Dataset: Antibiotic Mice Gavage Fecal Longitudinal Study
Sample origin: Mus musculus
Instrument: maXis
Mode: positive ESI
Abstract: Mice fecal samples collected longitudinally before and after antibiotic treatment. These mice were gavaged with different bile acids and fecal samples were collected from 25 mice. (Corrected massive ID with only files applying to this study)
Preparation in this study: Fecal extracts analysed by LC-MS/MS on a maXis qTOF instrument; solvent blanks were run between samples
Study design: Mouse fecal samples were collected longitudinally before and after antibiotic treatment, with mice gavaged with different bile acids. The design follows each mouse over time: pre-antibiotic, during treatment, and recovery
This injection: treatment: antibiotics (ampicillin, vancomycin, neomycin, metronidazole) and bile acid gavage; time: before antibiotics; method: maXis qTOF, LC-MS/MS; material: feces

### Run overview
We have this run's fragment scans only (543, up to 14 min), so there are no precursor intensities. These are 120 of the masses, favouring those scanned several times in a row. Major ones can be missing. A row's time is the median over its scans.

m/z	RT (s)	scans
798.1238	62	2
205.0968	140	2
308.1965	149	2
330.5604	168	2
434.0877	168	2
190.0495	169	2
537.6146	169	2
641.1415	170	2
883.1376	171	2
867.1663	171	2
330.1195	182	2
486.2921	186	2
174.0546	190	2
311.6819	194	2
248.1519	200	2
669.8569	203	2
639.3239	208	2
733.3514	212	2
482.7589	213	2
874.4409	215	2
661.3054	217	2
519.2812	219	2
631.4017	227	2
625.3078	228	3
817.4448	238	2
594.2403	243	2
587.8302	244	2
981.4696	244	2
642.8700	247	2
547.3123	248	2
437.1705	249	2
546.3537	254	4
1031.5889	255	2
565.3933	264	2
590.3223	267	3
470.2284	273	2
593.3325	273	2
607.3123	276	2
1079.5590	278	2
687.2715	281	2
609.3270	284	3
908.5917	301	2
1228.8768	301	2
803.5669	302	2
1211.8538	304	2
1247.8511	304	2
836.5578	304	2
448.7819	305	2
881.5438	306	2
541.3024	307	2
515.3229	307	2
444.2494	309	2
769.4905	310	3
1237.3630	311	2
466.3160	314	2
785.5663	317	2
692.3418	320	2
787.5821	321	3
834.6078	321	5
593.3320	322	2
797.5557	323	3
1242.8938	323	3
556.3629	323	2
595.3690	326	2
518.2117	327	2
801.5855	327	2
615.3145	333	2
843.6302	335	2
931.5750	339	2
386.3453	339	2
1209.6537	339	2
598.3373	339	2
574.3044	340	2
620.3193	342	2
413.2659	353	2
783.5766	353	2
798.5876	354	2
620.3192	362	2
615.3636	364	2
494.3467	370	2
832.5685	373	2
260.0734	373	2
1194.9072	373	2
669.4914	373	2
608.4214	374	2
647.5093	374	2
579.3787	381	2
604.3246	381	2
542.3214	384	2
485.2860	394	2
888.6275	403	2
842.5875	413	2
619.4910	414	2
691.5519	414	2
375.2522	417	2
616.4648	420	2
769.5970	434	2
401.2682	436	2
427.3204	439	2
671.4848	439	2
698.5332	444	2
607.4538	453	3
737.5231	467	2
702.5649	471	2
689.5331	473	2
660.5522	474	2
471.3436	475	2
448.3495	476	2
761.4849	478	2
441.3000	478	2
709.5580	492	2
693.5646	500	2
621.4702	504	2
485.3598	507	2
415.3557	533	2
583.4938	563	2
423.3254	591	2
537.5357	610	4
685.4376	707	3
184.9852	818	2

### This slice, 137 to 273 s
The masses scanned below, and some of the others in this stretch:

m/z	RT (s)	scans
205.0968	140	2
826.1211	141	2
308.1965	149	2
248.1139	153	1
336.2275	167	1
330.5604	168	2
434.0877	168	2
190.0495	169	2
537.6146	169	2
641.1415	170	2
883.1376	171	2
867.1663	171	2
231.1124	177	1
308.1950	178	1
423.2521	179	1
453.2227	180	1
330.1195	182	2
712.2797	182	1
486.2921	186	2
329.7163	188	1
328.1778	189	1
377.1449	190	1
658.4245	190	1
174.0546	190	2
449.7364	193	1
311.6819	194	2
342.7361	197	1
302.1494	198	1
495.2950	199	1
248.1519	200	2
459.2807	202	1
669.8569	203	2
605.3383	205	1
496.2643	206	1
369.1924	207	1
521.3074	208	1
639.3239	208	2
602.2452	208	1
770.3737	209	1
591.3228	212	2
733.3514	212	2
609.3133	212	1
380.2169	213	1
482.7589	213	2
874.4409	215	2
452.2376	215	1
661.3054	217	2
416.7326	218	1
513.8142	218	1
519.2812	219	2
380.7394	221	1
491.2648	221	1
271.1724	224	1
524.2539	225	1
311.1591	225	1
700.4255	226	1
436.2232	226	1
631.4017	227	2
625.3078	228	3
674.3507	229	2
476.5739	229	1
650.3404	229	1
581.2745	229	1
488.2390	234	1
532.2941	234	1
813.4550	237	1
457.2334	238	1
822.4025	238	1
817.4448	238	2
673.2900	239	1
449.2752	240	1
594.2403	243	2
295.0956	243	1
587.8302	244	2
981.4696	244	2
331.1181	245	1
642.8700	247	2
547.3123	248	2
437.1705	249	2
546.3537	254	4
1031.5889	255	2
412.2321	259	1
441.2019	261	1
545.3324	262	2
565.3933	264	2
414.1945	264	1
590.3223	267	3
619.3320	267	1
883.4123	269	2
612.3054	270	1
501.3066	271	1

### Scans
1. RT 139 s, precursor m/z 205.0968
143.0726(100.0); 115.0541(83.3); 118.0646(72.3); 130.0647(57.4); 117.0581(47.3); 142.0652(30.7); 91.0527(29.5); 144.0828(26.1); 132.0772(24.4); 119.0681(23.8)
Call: Ion formula probably C11H13N2O2+. The call may need more than this one scan. (p = 0.57).
Peak assignments:
- 143.0726 = C10H9N+•
- 142.0652 = C10H8N+ loss of CH5NO2
- 130.0647 = C9H8N+ loss of C2H5NO2
- 118.0646 = C8H8N+ loss of C3H5NO2
- 115.0541 = C9H7+ loss of C2H6N2O2

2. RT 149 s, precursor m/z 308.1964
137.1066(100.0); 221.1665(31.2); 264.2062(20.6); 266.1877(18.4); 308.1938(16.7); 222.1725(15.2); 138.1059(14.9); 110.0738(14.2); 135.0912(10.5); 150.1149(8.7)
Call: C16H26N3O3+; most likely C16H25N3O3 as [M+H]+. No structure assigned. (p = 0.83).
Peak assignments:
- 308.1938 = C16H26N3O3+ precursor
- 264.2062 = C15H26N3O+ loss of CO2
- 137.1066 = C8H13N2+ loss of C8H13NO3
- 135.0912 = C8H11N2+ loss of C8H15NO3

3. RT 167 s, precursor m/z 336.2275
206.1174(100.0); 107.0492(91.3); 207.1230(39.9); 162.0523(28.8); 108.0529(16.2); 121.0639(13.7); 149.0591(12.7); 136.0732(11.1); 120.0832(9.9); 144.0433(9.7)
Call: Low-mass fragments fit 107.0492 C7H7O+.

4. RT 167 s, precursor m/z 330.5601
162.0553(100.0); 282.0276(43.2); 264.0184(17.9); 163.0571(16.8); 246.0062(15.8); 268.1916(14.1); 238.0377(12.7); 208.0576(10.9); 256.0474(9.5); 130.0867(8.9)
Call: Low-mass fragments fit 130.0867 C6H12NO2+.

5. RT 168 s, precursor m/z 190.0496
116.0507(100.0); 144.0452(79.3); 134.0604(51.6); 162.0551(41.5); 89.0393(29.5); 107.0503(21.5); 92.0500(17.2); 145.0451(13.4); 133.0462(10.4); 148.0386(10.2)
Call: Ion formula C10H8NO3+; adduct and structure open. This ion alone may not settle the call. (p = 0.98).
Peak assignments:
- 162.0551 = C9H8NO2+ loss of CO
- 148.0386 = C8H6NO2+ loss of C2H2O
- 144.0452 = C9H6NO+ loss of CH2O2
- 134.0604 = C8H8NO+ loss of C2O2
- 92.0500 = C6H6N+ loss of C4H2O3
- 89.0393 = C7H5+ loss of C3H3NO3

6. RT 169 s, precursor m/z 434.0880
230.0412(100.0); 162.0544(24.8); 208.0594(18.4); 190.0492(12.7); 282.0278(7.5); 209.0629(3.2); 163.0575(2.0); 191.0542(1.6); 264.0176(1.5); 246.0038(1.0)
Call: Tentative formulas, best first: C20H20NO8S+ 0.15.

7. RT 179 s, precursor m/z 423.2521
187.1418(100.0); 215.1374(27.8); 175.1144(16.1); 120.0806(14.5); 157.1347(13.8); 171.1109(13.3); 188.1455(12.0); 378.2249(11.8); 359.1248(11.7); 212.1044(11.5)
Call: Low-mass fragments fit 120.0806 C8H10N+.

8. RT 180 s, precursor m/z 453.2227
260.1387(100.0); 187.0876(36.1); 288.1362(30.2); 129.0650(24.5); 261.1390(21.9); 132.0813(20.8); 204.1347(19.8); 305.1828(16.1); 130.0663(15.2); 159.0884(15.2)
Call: Low-mass fragments fit 132.0813 C9H10N+, 129.0650 C5H9N2O2+.

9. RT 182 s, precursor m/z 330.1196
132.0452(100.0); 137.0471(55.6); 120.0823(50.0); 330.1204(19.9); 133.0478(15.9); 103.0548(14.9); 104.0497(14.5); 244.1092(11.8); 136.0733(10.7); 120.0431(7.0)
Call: Ion formula C15H16N5O4+; adduct and structure open.

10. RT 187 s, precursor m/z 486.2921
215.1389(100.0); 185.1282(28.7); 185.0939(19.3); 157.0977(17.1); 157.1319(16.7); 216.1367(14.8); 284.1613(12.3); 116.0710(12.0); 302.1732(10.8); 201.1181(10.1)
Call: C22H40N5O7+; most likely C22H39N5O7 as [M+H]+. No structure assigned. (p = 0.92). Likely class: Polypeptides. This scan alone may not settle the call.
Chance of each structure for C22H39N5O7 [M+H]+:
- CC(C)CC(N)C(=O)NC(C)C(=O)NC(CO)C(=O)N1CCCC1C(=O)NC(C(=O)O)C(C)C (in silico) 8%
- CC(C)CC(NC(=O)C(C)N)C(=O)NC(CO)C(=O)N1CCCC1C(=O)NC(C(=O)O)C(C)C (in silico) 3%
- not listed 89%
Peak assignments:
- 216.1367 = C12H16N4+•
- 215.1389 = C10H19N2O3+
- 185.1282 = C9H17N2O2+
- 185.0939 = C11H11N3+•
- 157.0977 = C7H13N2O2+
- 116.0710 = C5H10NO2+

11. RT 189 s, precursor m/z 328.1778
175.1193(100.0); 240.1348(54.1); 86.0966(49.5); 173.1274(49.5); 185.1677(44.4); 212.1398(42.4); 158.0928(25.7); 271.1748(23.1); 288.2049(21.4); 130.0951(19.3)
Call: Low-mass fragments fit 86.0966 C5H12N+. Often a marker: 86.0966 (leucine or isoleucine immonium); isomers are possible.

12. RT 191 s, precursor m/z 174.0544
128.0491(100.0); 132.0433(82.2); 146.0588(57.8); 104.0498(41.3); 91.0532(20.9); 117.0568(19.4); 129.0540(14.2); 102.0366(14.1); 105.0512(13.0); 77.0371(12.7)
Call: Ion formula C10H8NO2+; adduct and structure open. (p = 1.00). Likely class: Indoles and derivatives.
Peak assignments:
- 132.0433 = C8H6NO+ loss of C2H2O
- 128.0491 = C9H6N+ loss of CH2O2
- 117.0568 = C8H7N+•
- 104.0498 = C7H6N+ loss of C3H2O2
- 91.0532 = C7H7+ loss of C3HNO2

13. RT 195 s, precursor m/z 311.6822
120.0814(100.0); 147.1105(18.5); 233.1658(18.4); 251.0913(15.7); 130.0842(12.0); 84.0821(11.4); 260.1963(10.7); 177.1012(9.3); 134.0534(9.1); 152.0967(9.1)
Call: Unknown.

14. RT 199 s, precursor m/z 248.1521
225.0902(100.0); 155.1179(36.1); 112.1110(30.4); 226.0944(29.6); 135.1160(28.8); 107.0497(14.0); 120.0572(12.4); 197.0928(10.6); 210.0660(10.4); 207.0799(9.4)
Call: Low-mass fragments fit 155.1179 C8H15N2O+, 112.1110 C7H14N+.

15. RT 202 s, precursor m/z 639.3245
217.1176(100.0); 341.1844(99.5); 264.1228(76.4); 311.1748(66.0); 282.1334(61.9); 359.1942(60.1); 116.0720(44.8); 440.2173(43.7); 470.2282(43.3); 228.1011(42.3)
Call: C30H47N4O11+; most likely C30H46N4O11 as [M+H]+. No structure assigned. (p = 0.90).
Chance of each structure for C30H46N4O11 [M+H]+:
- CC(C)CC(NC(=O)C(Cc1ccccc1)NCC(=O)C(O)C(O)C(O)CO)C(=O)NC(C(=O)N1CCCC1C(=O)O)C(C)O (in silico) 15%
- not listed 85%
Peak assignments:
- 470.2282 = C27H34O7+•
- 440.2173 = C26H32O6+•
- 359.1942 = C20H27N2O4+
- 341.1844 = C20H25N2O3+
- 311.1748 = C19H23N2O2+
- 282.1334 = C14H20NO5+
- 264.1228 = C14H18NO4+
- 228.1011 = C14H14NO2+
- 217.1176 = C9H17N2O4+

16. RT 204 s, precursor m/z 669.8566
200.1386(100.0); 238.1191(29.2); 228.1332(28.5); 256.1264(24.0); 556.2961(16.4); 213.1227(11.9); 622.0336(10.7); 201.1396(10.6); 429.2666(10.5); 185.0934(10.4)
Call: No annotation.

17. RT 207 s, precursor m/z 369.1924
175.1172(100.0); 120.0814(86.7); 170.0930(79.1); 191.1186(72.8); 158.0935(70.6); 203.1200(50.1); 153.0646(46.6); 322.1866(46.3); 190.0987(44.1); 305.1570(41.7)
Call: Low-mass fragments fit 120.0814 C8H10N+. Often a marker: 120.0814 (phenylalanine immonium); isomers are possible.

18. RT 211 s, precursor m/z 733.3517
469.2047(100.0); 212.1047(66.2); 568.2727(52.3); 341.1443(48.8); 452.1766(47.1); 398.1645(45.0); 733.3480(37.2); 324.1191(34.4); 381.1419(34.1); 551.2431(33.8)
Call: Ion formula probably C33H49N8O11+. (p = 0.70).
Chance of each structure for C33H48N8O11 [M+H]+:
- CC(NC(=O)CNC(=O)C(CCC(=O)O)NC(=O)C1CCCN1C(=O)C(N)CC(N)=O)C(=O)NC(C(=O)NC(Cc1ccccc1)C(=O)O)C(C)C (in silico) 10%
- not listed 90%
Peak assignments:
- 733.3480 = C33H49N8O11+ precursor
- 452.1766 = C19H26N5O8+

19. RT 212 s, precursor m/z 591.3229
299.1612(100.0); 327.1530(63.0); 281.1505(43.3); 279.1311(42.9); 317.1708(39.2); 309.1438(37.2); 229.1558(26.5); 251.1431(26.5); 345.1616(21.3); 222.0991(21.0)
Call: C26H47N4O11+; most likely C26H46N4O11 as [M+H]+. No structure assigned. (p = 0.73).
Peak assignments:
- 345.1616 = C10H25N4O9+
- 327.1530 = C15H23N2O6+
- 317.1708 = C14H25N2O6+
- 309.1438 = C15H21N2O5+
- 299.1612 = C14H23N2O5+
- 281.1505 = C14H21N2O4+
- 251.1431 = C18H19O+
- 229.1558 = C14H19N3+•
- 222.0991 = C11H14N2O3+•

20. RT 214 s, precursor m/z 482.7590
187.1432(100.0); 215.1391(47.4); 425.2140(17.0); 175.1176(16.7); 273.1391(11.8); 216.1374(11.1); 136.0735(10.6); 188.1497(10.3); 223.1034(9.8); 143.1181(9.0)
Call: Low-mass fragments fit 143.1181 C7H15N2O+.

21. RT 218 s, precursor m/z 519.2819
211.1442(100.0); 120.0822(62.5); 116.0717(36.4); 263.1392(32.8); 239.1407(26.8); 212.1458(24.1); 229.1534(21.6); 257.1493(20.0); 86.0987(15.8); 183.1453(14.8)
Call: C26H39N4O7+; most likely C26H38N4O7 as [M+H]+. No structure assigned. (p = 0.89). Likely class: Carboxylic acids and derivatives.
Peak assignments:
- 263.1392 = C14H19N2O3+
- 257.1493 = C12H21N2O4+
- 239.1407 = C15H17N3+•
- 229.1534 = C11H21N2O3+
- 211.1442 = C11H19N2O2+

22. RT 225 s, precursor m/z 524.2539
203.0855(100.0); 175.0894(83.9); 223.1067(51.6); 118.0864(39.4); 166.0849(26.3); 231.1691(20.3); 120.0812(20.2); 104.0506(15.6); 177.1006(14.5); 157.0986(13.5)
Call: Low-mass fragments fit 120.0812 C8H10N+, 118.0864 C5H12NO2+. Often a marker: 120.0812 (phenylalanine immonium); isomers are possible.

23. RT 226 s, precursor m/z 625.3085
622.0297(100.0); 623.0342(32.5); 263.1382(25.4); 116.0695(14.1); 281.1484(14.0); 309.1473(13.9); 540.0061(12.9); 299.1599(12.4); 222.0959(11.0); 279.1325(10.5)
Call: C29H45N4O11+; most likely C29H44N4O11 as [M+H]+. No structure assigned. Much of the strong signal is not assigned to this ion.

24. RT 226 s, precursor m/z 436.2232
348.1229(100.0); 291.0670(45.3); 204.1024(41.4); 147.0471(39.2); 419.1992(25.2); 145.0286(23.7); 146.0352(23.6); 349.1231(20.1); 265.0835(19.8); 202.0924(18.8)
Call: C25H30N3O4+; most likely C25H29N3O4 as [M+H]+. No structure assigned. (p = 0.81).
Chance of each structure for C25H29N3O4 [M+H]+:
- Cadabicine, O=C1C=Cc2ccc(O)c(c2)Oc2ccc(cc2)C=CC(=O)NCCCNCCCCN1 18%
- O=C1C=Cc2ccc(cc2)Oc2cc(ccc2O)C=CC(=O)NCCCNCCCCN1 (in silico) 8%
- not listed 74%
Peak assignments:
- 348.1229 = C21H18NO4+ loss of C4H12N2
- 265.0835 = C15H11N3O2+•
- 204.1024 = C12H14NO2+
- 146.0352 = C7H4N3O+
- 145.0286 = C9H5O2+

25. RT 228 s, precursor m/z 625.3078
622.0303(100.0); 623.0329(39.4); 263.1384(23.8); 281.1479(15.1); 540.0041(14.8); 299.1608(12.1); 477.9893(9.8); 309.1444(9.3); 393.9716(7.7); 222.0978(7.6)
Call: C29H45N4O11+; most likely C29H44N4O11 as [M+H]+. No structure assigned. Much of the strong signal is not assigned to this ion.

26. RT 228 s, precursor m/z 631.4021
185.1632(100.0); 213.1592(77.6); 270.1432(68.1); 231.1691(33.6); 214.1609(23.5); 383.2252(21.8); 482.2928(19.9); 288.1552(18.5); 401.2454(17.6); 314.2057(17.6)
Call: [M+H]+ of C29H54N6O9; a weak lead is CC(C)CC(N)C(=O)NC(C(=O)NC(C(=O)NC(C(=O)NC(CO)C(=O)NC(CC(C)C)C(=O)O)C(C)C)C(C)O)C(C)C or something close to it. (p = 0.50).
Peak assignments:
- 288.1552 = C12H22N3O5+
- 231.1691 = C11H23N2O3+
- 213.1592 = C11H21N2O2+

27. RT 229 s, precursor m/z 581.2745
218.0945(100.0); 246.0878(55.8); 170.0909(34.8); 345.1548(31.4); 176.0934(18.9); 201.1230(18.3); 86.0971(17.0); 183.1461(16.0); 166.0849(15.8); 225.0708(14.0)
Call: Low-mass fragments fit 86.0971 C5H12N+. Often a marker: 86.0971 (leucine or isoleucine immonium); isomers are possible.

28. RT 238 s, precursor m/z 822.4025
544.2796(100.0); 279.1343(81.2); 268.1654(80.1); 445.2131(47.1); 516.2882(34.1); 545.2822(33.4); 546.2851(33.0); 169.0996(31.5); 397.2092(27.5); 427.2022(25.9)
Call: C41H56N7O11+; most likely C41H55N7O11 as [M+H]+. No structure assigned. (p = 0.82). Likely class: Carboxylic acids and derivatives.
Peak assignments:
- 544.2796 = C32H38N3O5+
- 268.1654 = C13H22N3O3+

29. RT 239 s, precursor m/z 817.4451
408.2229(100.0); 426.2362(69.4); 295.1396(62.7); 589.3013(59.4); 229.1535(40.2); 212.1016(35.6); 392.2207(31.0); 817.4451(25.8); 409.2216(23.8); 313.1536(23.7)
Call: No confident match or formula.

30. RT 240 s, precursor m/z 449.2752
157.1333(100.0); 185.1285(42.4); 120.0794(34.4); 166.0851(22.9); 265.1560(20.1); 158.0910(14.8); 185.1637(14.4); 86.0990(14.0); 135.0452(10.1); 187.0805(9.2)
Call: Ion formula probably C23H37N4O5+. (p = 0.77).
Peak assignments:
- 185.1637 = C10H21N2O+
- 185.1285 = C9H17N2O2+
- 157.1333 = C8H17N2O+

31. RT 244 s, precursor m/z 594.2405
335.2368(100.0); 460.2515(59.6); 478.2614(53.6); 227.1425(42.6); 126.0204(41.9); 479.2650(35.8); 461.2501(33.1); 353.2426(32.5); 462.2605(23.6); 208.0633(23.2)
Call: C26H44NO10S2+; most likely C26H43NO10S2 as [M+H]+. No structure assigned. (p = 0.70). Likely class: Steroids and steroid derivatives.
Chance of each structure for C26H43NO10S2 [M+H]+:
- Taurocholenate sulfate, CC(C=CC(=O)NCCS(=O)(=O)O)C1CCC2C3C(O)CC4CC(OS(=O)(=O)O)CCC4(C)C3CC(O)C12C 6%
- CC(CCC(=O)NCCS(=O)(=O)O)C1CCC2C3C(O)C=C4CC(OS(=O)(=O)O)CCC4(C)C3CC(O)C12C 6%
- not listed 88%
Peak assignments:
- 478.2614 = C22H40NO10+ loss of C4H4S2
- 460.2515 = C22H38NO9+ loss of C4H6OS2
- 335.2368 = C24H31O+
- 227.1425 = C16H19O+
- 208.0633 = C7H14NO4S+

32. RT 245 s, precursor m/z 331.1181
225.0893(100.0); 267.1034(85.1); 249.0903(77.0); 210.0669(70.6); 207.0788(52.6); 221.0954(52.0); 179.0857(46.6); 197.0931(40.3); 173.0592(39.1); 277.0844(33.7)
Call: Ion formula C18H19O6+; adduct and structure open. This scan alone may not settle the call.

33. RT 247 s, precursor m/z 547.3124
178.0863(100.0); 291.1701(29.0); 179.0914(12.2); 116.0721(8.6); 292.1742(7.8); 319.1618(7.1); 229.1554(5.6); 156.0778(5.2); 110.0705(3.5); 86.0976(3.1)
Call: C28H43N4O7+; most likely C28H42N4O7 as [M+H]+. No structure assigned. (p = 0.77).
Peak assignments:
- 319.1618 = C12H23N4O6+
- 291.1701 = C16H23N2O3+
- 229.1554 = C11H21N2O3+
- 178.0863 = C10H12NO2+

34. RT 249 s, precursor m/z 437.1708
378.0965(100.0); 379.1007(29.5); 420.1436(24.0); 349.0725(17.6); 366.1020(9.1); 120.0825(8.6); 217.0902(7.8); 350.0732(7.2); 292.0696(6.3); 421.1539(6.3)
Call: Precursor loses NH3 to 420.1436, C3H9N to 378.0965.

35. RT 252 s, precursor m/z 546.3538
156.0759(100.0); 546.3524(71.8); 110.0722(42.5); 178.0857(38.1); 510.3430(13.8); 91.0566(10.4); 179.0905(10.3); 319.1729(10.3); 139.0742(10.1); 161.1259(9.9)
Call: Ion formula C30H48N3O6+; adduct and structure open. (p = 0.90).
Peak assignments:
- 546.3524 = C30H48N3O6+ precursor
- 178.0857 = C10H12NO2+
- 156.0759 = C6H10N3O2+

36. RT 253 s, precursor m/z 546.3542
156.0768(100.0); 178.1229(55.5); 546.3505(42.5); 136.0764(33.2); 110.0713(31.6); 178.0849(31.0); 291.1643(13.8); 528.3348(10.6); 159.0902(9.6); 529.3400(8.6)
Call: C30H48N3O6+; most likely C30H47N3O6 as [M+H]+. No structure assigned. (p = 0.73).
Peak assignments:
- 546.3505 = C30H48N3O6+ precursor
- 178.1229 = C11H16NO+
- 156.0768 = C6H10N3O2+
- 136.0764 = C8H10NO+
- 110.0713 = C5H8N3+

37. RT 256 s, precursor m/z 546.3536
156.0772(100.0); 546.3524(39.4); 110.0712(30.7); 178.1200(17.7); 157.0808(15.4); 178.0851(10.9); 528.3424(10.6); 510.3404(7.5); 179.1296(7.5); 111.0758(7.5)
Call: [M+H]+ of C30H47N3O6; probably His-CA, CC(CCC(=O)NC(Cc1cnc[nH]1)C(=O)O)C1CCC2C3C(O)CC4CC(O)CCC4(C)C3CC(O)C12C or a near isomer. (p = 0.78).
Chance of each structure for C30H47N3O6 [M+H]+:
- His-CA, CC(CCC(=O)NC(Cc1cnc[nH]1)C(=O)O)C1CCC2C3C(O)CC4CC(O)CCC4(C)C3CC(O)C12C 20%
- CC(CCC(=O)NC(Cc1c[nH]cn1)C(=O)O)C1C(O)CC2C3C(O)CC4CC(O)CCC4(C)C3CCC21C (in silico) 5%
- His-bMCA, CC(CCC(=O)NC(Cc1cnc[nH]1)C(=O)O)C1CCC2C3C(O)C(O)C4CC(O)CCC4(C)C3CCC12C (in silico) 4%
- not listed 71%
Peak assignments:
- 546.3524 = C30H48N3O6+ precursor
- 528.3424 = C30H46N3O5+ loss of H2O
- 178.0851 = C10H12NO2+
- 156.0772 = C6H10N3O2+
- 110.0712 = C5H8N3+

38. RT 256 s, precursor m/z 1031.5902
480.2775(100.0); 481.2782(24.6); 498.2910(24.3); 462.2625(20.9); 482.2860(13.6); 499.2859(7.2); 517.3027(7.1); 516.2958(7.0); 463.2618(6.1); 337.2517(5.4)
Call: Ion formula C52H91N2O14S2+; adduct and structure open. (p = 1.00). Likely class: Steroids and steroid derivatives.
Peak assignments:
- 462.2625 = C29H36NO4+

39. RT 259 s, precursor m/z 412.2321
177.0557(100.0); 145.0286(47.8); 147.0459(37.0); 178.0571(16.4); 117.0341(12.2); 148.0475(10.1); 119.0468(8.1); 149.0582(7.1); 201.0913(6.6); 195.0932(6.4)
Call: Ion formula probably C21H34NO7+.

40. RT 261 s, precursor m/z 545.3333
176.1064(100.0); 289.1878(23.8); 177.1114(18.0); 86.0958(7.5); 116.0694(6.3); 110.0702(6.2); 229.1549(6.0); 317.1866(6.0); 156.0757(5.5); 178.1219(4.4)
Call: C29H45N4O6+; most likely C29H44N4O6 as [M+H]+. No structure assigned. (p = 0.74).
Peak assignments:
- 317.1866 = C18H25N2O3+
- 229.1549 = C11H21N2O3+
- 178.1219 = C11H16NO+
- 176.1064 = C11H14NO+
- 156.0757 = C6H10N3O2+
- 110.0702 = C5H8N3+
- 86.0958 = C5H12N+

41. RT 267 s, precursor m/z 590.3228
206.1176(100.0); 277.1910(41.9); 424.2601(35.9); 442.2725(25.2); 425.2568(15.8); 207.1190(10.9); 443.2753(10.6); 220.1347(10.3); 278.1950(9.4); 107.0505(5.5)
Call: C34H44N3O6+; most likely C34H43N3O6 as [M+H]+. No structure assigned. This scan alone may not settle the call. (p = 0.84).
Chance of each structure for C34H43N3O6 [M+H]+:
- O=C(CCc1ccc(O)cc1)NCCCCN(CCCNC(=O)CCc1ccc(O)cc1)C(=O)CCc1ccc(O)cc1 (in silico) 16%
- not listed 84%
Peak assignments:
- 442.2725 = C30H36NO2+ loss of C4H8N2O4
- 425.2568 = C29H33N2O+ loss of C5H11NO5
- 424.2601 = C25H34N3O3+ loss of C9H10O3
- 277.1910 = C16H25N2O2+
- 206.1176 = C12H16NO2+

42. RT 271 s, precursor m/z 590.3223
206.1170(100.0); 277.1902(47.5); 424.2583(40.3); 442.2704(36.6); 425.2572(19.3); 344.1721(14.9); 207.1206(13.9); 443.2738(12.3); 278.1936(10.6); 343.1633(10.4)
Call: Ion formula probably C34H44N3O6+. (p = 0.57).
Chance of each structure for C34H43N3O6 [M+H]+:
- O=C(CCc1ccc(O)cc1)NCCCCN(CCCNC(=O)CCc1ccc(O)cc1)C(=O)CCc1ccc(O)cc1 (in silico) 14%
- not listed 86%
Peak assignments:
- 442.2704 = C25H36N3O4+ loss of C9H8O2
- 425.2572 = C29H33N2O+ loss of C5H11NO5
- 424.2583 = C25H34N3O3+ loss of C9H10O3
- 344.1721 = C19H24N2O4+•
- 343.1633 = C19H23N2O4+
- 277.1902 = C16H25N2O2+
- 206.1170 = C12H16NO2+

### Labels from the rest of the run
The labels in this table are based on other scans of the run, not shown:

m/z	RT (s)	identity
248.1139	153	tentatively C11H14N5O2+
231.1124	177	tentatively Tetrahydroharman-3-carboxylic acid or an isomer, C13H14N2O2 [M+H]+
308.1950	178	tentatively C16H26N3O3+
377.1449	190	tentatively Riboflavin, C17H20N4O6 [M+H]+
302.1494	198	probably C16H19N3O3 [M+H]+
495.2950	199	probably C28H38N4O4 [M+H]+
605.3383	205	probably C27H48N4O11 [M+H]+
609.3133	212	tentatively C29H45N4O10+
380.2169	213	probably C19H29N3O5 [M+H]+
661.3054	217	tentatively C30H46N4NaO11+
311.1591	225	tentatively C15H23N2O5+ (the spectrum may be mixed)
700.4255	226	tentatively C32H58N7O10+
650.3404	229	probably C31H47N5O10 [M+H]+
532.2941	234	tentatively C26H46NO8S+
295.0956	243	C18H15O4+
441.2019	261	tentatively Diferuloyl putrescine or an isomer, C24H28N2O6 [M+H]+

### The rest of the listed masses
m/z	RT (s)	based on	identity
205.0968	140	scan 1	tentatively C11H13N2O2+
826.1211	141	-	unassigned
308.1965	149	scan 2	probably C16H25N3O3 [M+H]+
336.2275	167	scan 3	unassigned
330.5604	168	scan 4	unassigned
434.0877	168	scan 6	unassigned
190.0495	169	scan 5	probably C10H8NO3+
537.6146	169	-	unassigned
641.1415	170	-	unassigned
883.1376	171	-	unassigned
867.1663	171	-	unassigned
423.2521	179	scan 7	unassigned
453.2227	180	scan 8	unassigned
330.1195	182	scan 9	probably C15H16N5O4+
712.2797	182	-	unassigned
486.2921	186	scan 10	probably C22H39N5O7 [M+H]+
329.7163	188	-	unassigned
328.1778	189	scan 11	unassigned
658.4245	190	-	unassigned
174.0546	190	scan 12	C10H8NO2+
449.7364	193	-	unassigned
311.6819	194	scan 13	unassigned
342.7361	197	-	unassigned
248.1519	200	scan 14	unassigned
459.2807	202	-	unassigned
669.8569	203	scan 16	unassigned
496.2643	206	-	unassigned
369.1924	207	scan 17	unassigned
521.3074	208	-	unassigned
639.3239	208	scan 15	probably C30H46N4O11 [M+H]+
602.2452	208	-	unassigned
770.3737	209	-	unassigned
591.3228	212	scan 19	probably C26H46N4O11 [M+H]+
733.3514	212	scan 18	tentatively C33H49N8O11+
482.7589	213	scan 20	unassigned
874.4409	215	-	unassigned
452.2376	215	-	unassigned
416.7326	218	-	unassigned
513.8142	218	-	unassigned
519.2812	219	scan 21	probably C26H38N4O7 [M+H]+
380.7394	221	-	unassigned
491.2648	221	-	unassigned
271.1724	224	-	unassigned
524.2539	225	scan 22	unassigned
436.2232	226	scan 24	probably C25H29N3O4 [M+H]+
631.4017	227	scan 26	tentatively CC(C)CC(N)C(=O)NC(C(=O)NC(C(=O)NC(C(=O)NC(CO)C(=O)NC(CC(C)C)C(=O)O)C(C)C)C(C)O)C(C)C or an isomer, C29H54N6O9 [M+H]+
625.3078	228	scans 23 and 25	probably C29H44N4O11 [M+H]+ (the spectrum may be mixed)
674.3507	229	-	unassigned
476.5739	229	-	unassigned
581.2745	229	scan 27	unassigned
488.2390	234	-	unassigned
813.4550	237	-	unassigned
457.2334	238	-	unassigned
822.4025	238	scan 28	probably C41H55N7O11 [M+H]+
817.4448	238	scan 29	unassigned
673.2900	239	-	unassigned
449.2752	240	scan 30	tentatively C23H37N4O5+
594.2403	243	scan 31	probably C26H43NO10S2 [M+H]+
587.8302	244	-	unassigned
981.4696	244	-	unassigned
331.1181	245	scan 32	probably C18H19O6+
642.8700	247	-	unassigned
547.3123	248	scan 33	probably C28H42N4O7 [M+H]+
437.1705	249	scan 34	unassigned
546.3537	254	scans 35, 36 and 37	likely His-CA or an isomer, C30H47N3O6 [M+H]+
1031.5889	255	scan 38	C52H91N2O14S2+
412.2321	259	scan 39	tentatively C21H34NO7+
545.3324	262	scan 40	probably C29H44N4O6 [M+H]+
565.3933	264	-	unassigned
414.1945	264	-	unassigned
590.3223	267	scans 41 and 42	probably C34H43N3O6 [M+H]+
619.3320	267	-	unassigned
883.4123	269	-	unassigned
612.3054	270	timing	probably [M+Na]+ of the molecule that gives 590.3223 (C34H43N3O6)
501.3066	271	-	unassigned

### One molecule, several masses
- At 267 s, 2 masses probably come from one molecule, C34H43N3O6: 590.3223 [M+H]+ and 612.3054 [M+Na]+.